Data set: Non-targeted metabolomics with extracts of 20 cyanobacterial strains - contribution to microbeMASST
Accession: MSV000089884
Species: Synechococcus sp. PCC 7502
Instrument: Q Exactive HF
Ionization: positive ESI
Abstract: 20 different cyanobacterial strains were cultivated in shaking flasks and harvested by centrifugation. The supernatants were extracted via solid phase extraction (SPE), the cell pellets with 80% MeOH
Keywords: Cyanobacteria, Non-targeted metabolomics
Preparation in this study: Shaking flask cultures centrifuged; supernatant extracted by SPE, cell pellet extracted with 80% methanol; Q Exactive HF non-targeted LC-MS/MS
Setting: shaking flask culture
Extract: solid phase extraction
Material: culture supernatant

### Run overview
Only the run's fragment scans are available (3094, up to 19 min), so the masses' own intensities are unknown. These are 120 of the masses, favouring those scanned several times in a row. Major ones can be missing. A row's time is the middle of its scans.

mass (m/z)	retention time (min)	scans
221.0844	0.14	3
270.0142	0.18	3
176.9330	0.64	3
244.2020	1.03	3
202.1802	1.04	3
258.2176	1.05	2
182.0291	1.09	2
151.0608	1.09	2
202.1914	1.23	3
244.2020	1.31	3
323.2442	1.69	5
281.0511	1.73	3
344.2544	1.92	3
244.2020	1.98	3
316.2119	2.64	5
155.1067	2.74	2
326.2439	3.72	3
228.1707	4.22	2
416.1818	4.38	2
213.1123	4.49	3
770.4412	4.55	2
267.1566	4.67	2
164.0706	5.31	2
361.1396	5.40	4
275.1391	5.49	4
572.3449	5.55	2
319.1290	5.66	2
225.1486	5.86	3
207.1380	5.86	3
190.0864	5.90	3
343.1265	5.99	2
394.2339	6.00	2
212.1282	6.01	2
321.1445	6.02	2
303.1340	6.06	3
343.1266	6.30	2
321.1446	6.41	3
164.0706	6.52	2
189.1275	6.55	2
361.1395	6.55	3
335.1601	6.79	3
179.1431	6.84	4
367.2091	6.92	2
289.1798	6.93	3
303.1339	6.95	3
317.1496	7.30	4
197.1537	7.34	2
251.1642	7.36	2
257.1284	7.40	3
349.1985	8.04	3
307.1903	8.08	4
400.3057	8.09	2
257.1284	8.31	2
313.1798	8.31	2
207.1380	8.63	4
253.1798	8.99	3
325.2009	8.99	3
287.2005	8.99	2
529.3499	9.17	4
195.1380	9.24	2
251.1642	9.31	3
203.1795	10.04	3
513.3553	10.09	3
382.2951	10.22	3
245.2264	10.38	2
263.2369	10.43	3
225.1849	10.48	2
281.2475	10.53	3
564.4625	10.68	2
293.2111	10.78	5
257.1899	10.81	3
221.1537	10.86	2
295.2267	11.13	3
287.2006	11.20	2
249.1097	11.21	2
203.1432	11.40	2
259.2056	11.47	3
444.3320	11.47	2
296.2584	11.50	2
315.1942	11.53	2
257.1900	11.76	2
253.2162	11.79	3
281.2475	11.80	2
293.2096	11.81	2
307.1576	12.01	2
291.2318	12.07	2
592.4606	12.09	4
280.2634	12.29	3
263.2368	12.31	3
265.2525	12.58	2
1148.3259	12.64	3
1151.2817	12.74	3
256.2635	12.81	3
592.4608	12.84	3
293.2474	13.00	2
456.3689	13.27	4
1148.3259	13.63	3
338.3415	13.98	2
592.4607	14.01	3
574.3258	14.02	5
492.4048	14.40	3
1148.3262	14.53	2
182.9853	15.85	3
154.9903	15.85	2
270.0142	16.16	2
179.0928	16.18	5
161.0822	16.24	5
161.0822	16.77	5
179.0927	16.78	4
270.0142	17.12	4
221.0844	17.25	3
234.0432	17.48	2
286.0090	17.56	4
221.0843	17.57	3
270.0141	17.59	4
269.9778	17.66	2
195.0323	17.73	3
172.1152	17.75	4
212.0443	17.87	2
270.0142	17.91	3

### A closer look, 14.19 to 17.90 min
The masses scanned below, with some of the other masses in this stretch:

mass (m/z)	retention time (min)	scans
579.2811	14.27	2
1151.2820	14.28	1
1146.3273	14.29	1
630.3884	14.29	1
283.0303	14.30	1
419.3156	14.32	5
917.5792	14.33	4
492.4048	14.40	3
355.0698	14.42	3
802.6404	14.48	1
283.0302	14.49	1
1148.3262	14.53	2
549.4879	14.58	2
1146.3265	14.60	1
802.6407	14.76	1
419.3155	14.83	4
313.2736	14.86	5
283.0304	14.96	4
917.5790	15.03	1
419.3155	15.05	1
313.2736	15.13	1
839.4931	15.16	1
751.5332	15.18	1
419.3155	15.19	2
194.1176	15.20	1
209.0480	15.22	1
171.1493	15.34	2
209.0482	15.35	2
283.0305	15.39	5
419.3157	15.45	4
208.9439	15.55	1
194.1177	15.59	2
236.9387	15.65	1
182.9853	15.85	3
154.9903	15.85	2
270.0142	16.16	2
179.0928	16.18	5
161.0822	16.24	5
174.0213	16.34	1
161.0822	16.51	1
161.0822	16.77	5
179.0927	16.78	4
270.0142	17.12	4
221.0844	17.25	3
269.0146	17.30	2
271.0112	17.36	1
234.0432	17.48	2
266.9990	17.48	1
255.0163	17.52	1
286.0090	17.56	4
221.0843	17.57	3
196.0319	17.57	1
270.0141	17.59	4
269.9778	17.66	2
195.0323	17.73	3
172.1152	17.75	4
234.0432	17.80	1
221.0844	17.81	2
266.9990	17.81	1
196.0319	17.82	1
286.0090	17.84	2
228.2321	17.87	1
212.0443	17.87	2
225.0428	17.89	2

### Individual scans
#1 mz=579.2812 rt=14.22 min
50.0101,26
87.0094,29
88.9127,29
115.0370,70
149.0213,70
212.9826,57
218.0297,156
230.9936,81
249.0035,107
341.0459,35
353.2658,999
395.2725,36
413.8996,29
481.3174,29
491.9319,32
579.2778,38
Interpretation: Composition C25H48NaO11S+; not identified further.

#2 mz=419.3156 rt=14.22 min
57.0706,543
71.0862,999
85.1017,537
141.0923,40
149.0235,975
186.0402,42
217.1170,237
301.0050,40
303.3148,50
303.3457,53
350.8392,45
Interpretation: By mass alone: 149.0235 C8H5O3+, 85.1017 C6H13+, 71.0862 C5H11+. Commonly read as 149.0235 (phthalate), though other structures fit.

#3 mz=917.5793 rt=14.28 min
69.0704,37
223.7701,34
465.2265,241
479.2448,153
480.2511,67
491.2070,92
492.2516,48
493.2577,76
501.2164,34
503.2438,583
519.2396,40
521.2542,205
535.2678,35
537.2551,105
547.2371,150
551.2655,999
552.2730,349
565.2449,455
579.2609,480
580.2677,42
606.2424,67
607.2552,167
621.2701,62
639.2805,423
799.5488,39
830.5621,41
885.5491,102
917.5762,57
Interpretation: Tentative composition C56H77N4O7+.
Ranked candidates for C56H76N4O7 [M+H]+: C=Cc1c(C)c2cc3nc(c4c5nc(cc6[nH]c(cc1[nH]2)c(C)c6CC)C(C)=C5C(=O)OC4(OC)C(=O)OC)C(CCC(=O)OCC=C(C)CCCC(C)CCCC(C)CCCC(C)C)C3C (0.27) | C=Cc1c2[nH]c(c1C)C=C1N=C(C(=C(O)C(=O)OC)C3=NC(=CC4=NC(=C2)C(C)=C4CC)C(C)=C3C(=O)OC)C(CCC(=O)OCC=C(C)CCCC(C)CCCC(C)CCCC(C)C)C1C (0.04) | something else (0.69)
Peaks: 465.2265 C26H31N3O5+• | 491.2070 C29H31O7+ | 492.2516 C28H34N3O5+ | 503.2438 C31H35O6+ | 521.2542 C31H37O7+ | 551.2655 C33H35N4O4+ | 552.2730 C30H38N3O7+ | 565.2449 C33H33N4O5+ | 579.2609 C34H35N4O5+ | 607.2552 C35H35N4O6+ | 917.5762 precursor

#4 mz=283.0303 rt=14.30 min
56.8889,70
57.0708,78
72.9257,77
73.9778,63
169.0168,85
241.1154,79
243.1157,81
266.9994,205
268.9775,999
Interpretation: Likely inorganic or metal-containing ion. This scan alone may not settle the call.

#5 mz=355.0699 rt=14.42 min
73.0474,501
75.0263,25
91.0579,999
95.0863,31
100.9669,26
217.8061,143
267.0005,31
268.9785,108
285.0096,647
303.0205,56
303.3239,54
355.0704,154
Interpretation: Likely siloxane background ion.

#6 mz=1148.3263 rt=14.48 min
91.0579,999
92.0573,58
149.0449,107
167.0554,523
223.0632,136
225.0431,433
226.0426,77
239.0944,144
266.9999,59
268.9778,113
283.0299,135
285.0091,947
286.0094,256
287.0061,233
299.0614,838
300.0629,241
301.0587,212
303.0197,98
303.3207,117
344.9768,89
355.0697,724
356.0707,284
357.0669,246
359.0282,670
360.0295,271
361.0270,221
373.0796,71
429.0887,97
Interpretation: Likely siloxane background ion.

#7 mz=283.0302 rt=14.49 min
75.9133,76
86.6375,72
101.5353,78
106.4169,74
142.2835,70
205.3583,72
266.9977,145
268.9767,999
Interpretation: Likely inorganic or metal-containing ion. This scan alone may not settle the call.

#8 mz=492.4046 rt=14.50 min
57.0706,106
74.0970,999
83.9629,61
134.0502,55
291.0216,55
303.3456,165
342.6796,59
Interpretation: Tentative composition C30H54NO4+. This scan alone may not settle the call.
Peaks: 57.0706 C4H9+

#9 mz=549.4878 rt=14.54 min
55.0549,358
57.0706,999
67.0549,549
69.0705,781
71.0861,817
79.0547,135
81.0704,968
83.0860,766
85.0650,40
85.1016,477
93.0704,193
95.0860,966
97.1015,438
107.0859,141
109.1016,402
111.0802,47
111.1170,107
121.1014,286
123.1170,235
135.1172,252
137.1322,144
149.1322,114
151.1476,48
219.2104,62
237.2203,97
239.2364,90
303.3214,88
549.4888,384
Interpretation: C35H65O4+; most likely C35H66O5 as [M+H-H2O]+. No structure assigned.
Peaks: 55.0549 C4H7+ | 57.0706 C4H9+ | 67.0549 C5H7+ | 69.0705 C5H9+ | 71.0861 C5H11+ | 79.0547 C6H7+ | 81.0704 C6H9+ | 83.0860 C6H11+ | 85.1016 C6H13+ | 93.0704 C7H9+ | 95.0860 C7H11+ | 97.1015 C7H13+ | 107.0859 C8H11+ | 109.1016 C8H13+ | 111.0802 C7H11O+ | 111.1170 C8H15+ | 121.1014 C9H13+ | 123.1170 C9H15+ | 135.1172 C10H15+ | 137.1322 C10H17+ | 149.1322 C11H17+ | 151.1476 C11H19+ | 549.4888 precursor

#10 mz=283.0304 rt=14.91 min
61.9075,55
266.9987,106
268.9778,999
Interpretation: Likely inorganic or metal-containing ion. This scan alone may not settle the call.

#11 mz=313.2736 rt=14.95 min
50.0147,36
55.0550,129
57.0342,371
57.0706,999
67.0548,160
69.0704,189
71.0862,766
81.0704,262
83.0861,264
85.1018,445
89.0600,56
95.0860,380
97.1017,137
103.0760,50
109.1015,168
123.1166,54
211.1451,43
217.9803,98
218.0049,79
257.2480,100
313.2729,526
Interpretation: Probably MG 16:0, C19H38O4, as [M+H-H2O]+.
Peaks: 55.0550 C4H7+ | 57.0342 C3H5O+ | 57.0706 C4H9+ | 67.0548 C5H7+ | 69.0704 C5H9+ | 71.0862 C5H11+ | 81.0704 C6H9+ | 83.0861 C6H11+ | 85.1018 C6H13+ | 95.0860 C7H11+ | 97.1017 C7H13+ | 103.0760 C5H11O2+ | 109.1015 C8H13+ | 123.1166 C9H15+ | 257.2480 C16H33O2+ | 313.2729 precursor

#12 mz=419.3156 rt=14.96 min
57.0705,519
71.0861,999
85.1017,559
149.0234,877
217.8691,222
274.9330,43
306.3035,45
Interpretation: Tentative formulas, best first: C26H43O4+, score 0.79. Top candidate: [M+H]+ of C26H42O4. If C26H43O4+: assigned product ions: 149.0234 C8H5O3+, 85.1017 C6H13+, 71.0861 C5H11+, 57.0705 C4H9+. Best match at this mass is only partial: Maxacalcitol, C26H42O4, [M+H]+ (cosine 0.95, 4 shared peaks).

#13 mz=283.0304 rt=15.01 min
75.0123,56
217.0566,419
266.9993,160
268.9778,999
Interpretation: Likely inorganic or metal-containing ion. This scan alone may not settle the call.

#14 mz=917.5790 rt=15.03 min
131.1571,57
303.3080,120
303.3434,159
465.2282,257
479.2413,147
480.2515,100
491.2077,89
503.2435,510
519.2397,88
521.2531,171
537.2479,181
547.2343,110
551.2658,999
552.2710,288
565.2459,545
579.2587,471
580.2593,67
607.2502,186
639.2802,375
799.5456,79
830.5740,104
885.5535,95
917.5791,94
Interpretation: Tentative composition C56H77N4O7+.
Ranked candidates for C56H76N4O7 [M+H]+: C=Cc1c(C)c2cc3nc(c4c5nc(cc6[nH]c(cc1[nH]2)c(C)c6CC)C(C)=C5C(=O)OC4(OC)C(=O)OC)C(CCC(=O)OCC=C(C)CCCC(C)CCCC(C)CCCC(C)C)C3C (0.27) | C=Cc1c2[nH]c(c1C)C=C1N=C(C(=C(O)C(=O)OC)C3=NC(=CC4=NC(=C2)C(C)=C4CC)C(C)=C3C(=O)OC)C(CCC(=O)OCC=C(C)CCCC(C)CCCC(C)CCCC(C)C)C1C (0.04) | something else (0.69)
Peaks: 465.2282 C28H33O6+ | 480.2515 C27H34N3O5+ | 491.2077 C29H31O7+ | 503.2435 C31H35O6+ | 521.2531 C29H35N3O6+• | 537.2479 C29H35N3O7+• | 547.2343 C33H31N4O4+ | 551.2658 C33H35N4O4+ | 565.2459 C33H33N4O5+ | 799.5456 C53H71N2O4+ | 830.5740 C55H76NO5+ | 885.5535 C55H73N4O6+ | 917.5791 precursor

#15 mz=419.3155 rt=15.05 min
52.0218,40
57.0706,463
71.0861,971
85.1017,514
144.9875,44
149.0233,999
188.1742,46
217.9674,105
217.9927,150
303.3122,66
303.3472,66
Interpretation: Tentative formulas, best first: C26H43O4+, score 0.89. Top candidate: [M+H]+ of C26H42O4. If C26H43O4+: assigned ions: 149.0233 C8H5O3+, 85.1017 C6H13+, 71.0861 C5H11+, 57.0706 C4H9+.

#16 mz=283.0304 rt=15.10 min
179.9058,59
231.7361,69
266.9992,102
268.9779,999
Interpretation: Likely inorganic or metal-containing ion.

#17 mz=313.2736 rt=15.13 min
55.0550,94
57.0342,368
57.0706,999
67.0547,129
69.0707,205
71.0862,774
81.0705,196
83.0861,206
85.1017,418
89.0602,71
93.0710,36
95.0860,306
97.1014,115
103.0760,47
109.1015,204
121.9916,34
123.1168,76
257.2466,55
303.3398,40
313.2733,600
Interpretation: Probably MG 16:0, C19H38O4, as [M+H-H2O]+.
Peaks: 55.0550 C4H7+ | 57.0342 C3H5O+ | 57.0706 C4H9+ | 67.0547 C5H7+ | 69.0707 C5H9+ | 71.0862 C5H11+ | 81.0705 C6H9+ | 83.0861 C6H11+ | 85.1017 C6H13+ | 95.0860 C7H11+ | 97.1014 C7H13+ | 103.0760 C5H11O2+ | 109.1015 C8H13+ | 123.1168 C9H15+ | 313.2733 precursor

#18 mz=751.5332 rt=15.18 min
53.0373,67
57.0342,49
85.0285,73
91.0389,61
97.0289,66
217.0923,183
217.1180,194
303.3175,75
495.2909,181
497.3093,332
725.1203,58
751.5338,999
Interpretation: By mass alone: 97.0289 C5H5O2+, 91.0389 C3H7O3+, 85.0285 C4H5O2+.

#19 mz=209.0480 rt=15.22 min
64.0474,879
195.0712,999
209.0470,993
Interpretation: Likely inorganic or metal-containing ion. This scan alone may not settle the call.

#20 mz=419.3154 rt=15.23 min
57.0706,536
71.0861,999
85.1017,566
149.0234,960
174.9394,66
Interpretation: Tentative formulas, best first: C26H43O4+, score 0.81. Top candidate: [M+H]+ of C26H42O4. If C26H43O4+: fragment formulas: 149.0234 C8H5O3+, 85.1017 C6H13+, 71.0861 C5H11+, 57.0706 C4H9+. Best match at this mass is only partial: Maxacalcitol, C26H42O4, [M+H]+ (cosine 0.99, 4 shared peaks).

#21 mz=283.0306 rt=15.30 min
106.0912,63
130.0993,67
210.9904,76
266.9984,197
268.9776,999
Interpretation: Likely inorganic or metal-containing ion. This scan alone may not settle the call.

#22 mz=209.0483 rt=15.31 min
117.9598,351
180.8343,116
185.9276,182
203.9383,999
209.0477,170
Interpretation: Likely inorganic or metal-containing ion. This scan alone may not settle the call.

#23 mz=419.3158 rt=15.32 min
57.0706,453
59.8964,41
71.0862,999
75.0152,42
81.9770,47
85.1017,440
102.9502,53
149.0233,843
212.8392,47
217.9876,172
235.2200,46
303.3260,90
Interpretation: By mass alone: 149.0233 C8H5O3+, 85.1017 C6H13+, 71.0862 C5H11+. Commonly read as 149.0233 (phthalate), though other structures fit.

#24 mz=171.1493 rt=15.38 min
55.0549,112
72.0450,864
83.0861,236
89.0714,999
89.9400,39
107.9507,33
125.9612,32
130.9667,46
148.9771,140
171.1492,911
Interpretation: C9H19N2O+; most likely C9H18N2O as [M+H]+. No structure assigned.
Ranked candidates for C9H18N2O [M+H]+: 3-Cyclohexyl-1,1-dimethylurea, CN(C)C(=O)NC1CCCCC1 (0.28) | something else (0.72)
Peaks: 55.0549 C4H7+ | 72.0450 C3H6NO+ | 83.0861 C6H11+ | 89.0714 C3H9N2O+ | 171.1492 precursor

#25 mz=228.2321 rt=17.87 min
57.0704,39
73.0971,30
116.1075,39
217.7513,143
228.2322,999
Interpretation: C14H30NO+; most likely C14H29NO as [M+H]+. No structure assigned.

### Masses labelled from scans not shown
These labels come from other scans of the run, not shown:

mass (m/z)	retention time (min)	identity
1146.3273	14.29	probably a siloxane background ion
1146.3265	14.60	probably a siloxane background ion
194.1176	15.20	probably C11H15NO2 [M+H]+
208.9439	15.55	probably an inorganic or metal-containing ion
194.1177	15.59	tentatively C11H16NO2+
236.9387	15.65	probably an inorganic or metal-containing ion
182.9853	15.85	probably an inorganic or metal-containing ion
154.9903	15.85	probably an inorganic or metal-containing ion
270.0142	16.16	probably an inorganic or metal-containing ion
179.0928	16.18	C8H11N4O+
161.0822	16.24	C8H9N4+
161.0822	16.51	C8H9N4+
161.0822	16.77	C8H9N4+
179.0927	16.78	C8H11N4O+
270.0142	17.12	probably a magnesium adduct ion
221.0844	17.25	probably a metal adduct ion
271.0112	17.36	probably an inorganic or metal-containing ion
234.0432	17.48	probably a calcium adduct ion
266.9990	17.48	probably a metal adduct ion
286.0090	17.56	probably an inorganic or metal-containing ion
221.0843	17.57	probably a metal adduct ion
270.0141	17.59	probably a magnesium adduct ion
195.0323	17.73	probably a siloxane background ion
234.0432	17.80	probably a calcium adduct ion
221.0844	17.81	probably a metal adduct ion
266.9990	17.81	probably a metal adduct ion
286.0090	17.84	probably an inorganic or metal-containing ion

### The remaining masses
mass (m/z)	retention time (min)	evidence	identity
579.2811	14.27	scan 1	probably C25H48NaO11S+
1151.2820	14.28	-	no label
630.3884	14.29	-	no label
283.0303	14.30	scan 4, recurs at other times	probably an inorganic or metal-containing ion (perhaps background, or a peak's tail)
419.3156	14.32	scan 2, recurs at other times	no label (perhaps background, or a peak's tail)
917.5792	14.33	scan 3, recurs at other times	tentatively C56H77N4O7+ (perhaps background, or a peak's tail)
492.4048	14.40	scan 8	tentatively C30H54NO4+
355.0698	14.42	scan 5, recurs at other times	probably a siloxane background ion (perhaps background, or a peak's tail)
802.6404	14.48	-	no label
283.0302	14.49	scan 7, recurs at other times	probably an inorganic or metal-containing ion (perhaps background, or a peak's tail)
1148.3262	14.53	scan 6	probably a siloxane background ion
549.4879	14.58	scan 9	probably C35H66O5 [M+H-H2O]+
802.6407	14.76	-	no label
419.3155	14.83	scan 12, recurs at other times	no label (perhaps background, or a peak's tail)
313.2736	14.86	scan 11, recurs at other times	likely MG 16:0, C19H38O4 [M+H-H2O]+ (perhaps background, or a peak's tail)
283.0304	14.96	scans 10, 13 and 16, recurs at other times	probably an inorganic or metal-containing ion (perhaps background, or a peak's tail)
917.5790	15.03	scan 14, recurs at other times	tentatively C56H77N4O7+ (perhaps background, or a peak's tail)
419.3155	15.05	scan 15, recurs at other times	no label (perhaps background, or a peak's tail)
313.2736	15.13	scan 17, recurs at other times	likely MG 16:0, C19H38O4 [M+H-H2O]+ (perhaps background, or a peak's tail)
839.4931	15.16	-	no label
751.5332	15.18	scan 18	no label
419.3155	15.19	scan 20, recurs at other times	no label (perhaps background, or a peak's tail)
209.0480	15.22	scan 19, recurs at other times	probably an inorganic or metal-containing ion (perhaps background, or a peak's tail)
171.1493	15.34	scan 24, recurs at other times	probably C9H18N2O [M+H]+ (perhaps background, or a peak's tail)
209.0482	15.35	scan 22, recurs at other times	probably an inorganic or metal-containing ion (perhaps background, or a peak's tail)
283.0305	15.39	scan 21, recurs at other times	probably an inorganic or metal-containing ion (perhaps background, or a peak's tail)
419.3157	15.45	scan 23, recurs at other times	no label (perhaps background, or a peak's tail)
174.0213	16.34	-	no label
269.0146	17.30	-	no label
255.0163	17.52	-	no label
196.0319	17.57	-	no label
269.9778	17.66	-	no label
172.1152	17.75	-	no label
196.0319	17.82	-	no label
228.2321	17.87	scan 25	probably C14H29NO [M+H]+
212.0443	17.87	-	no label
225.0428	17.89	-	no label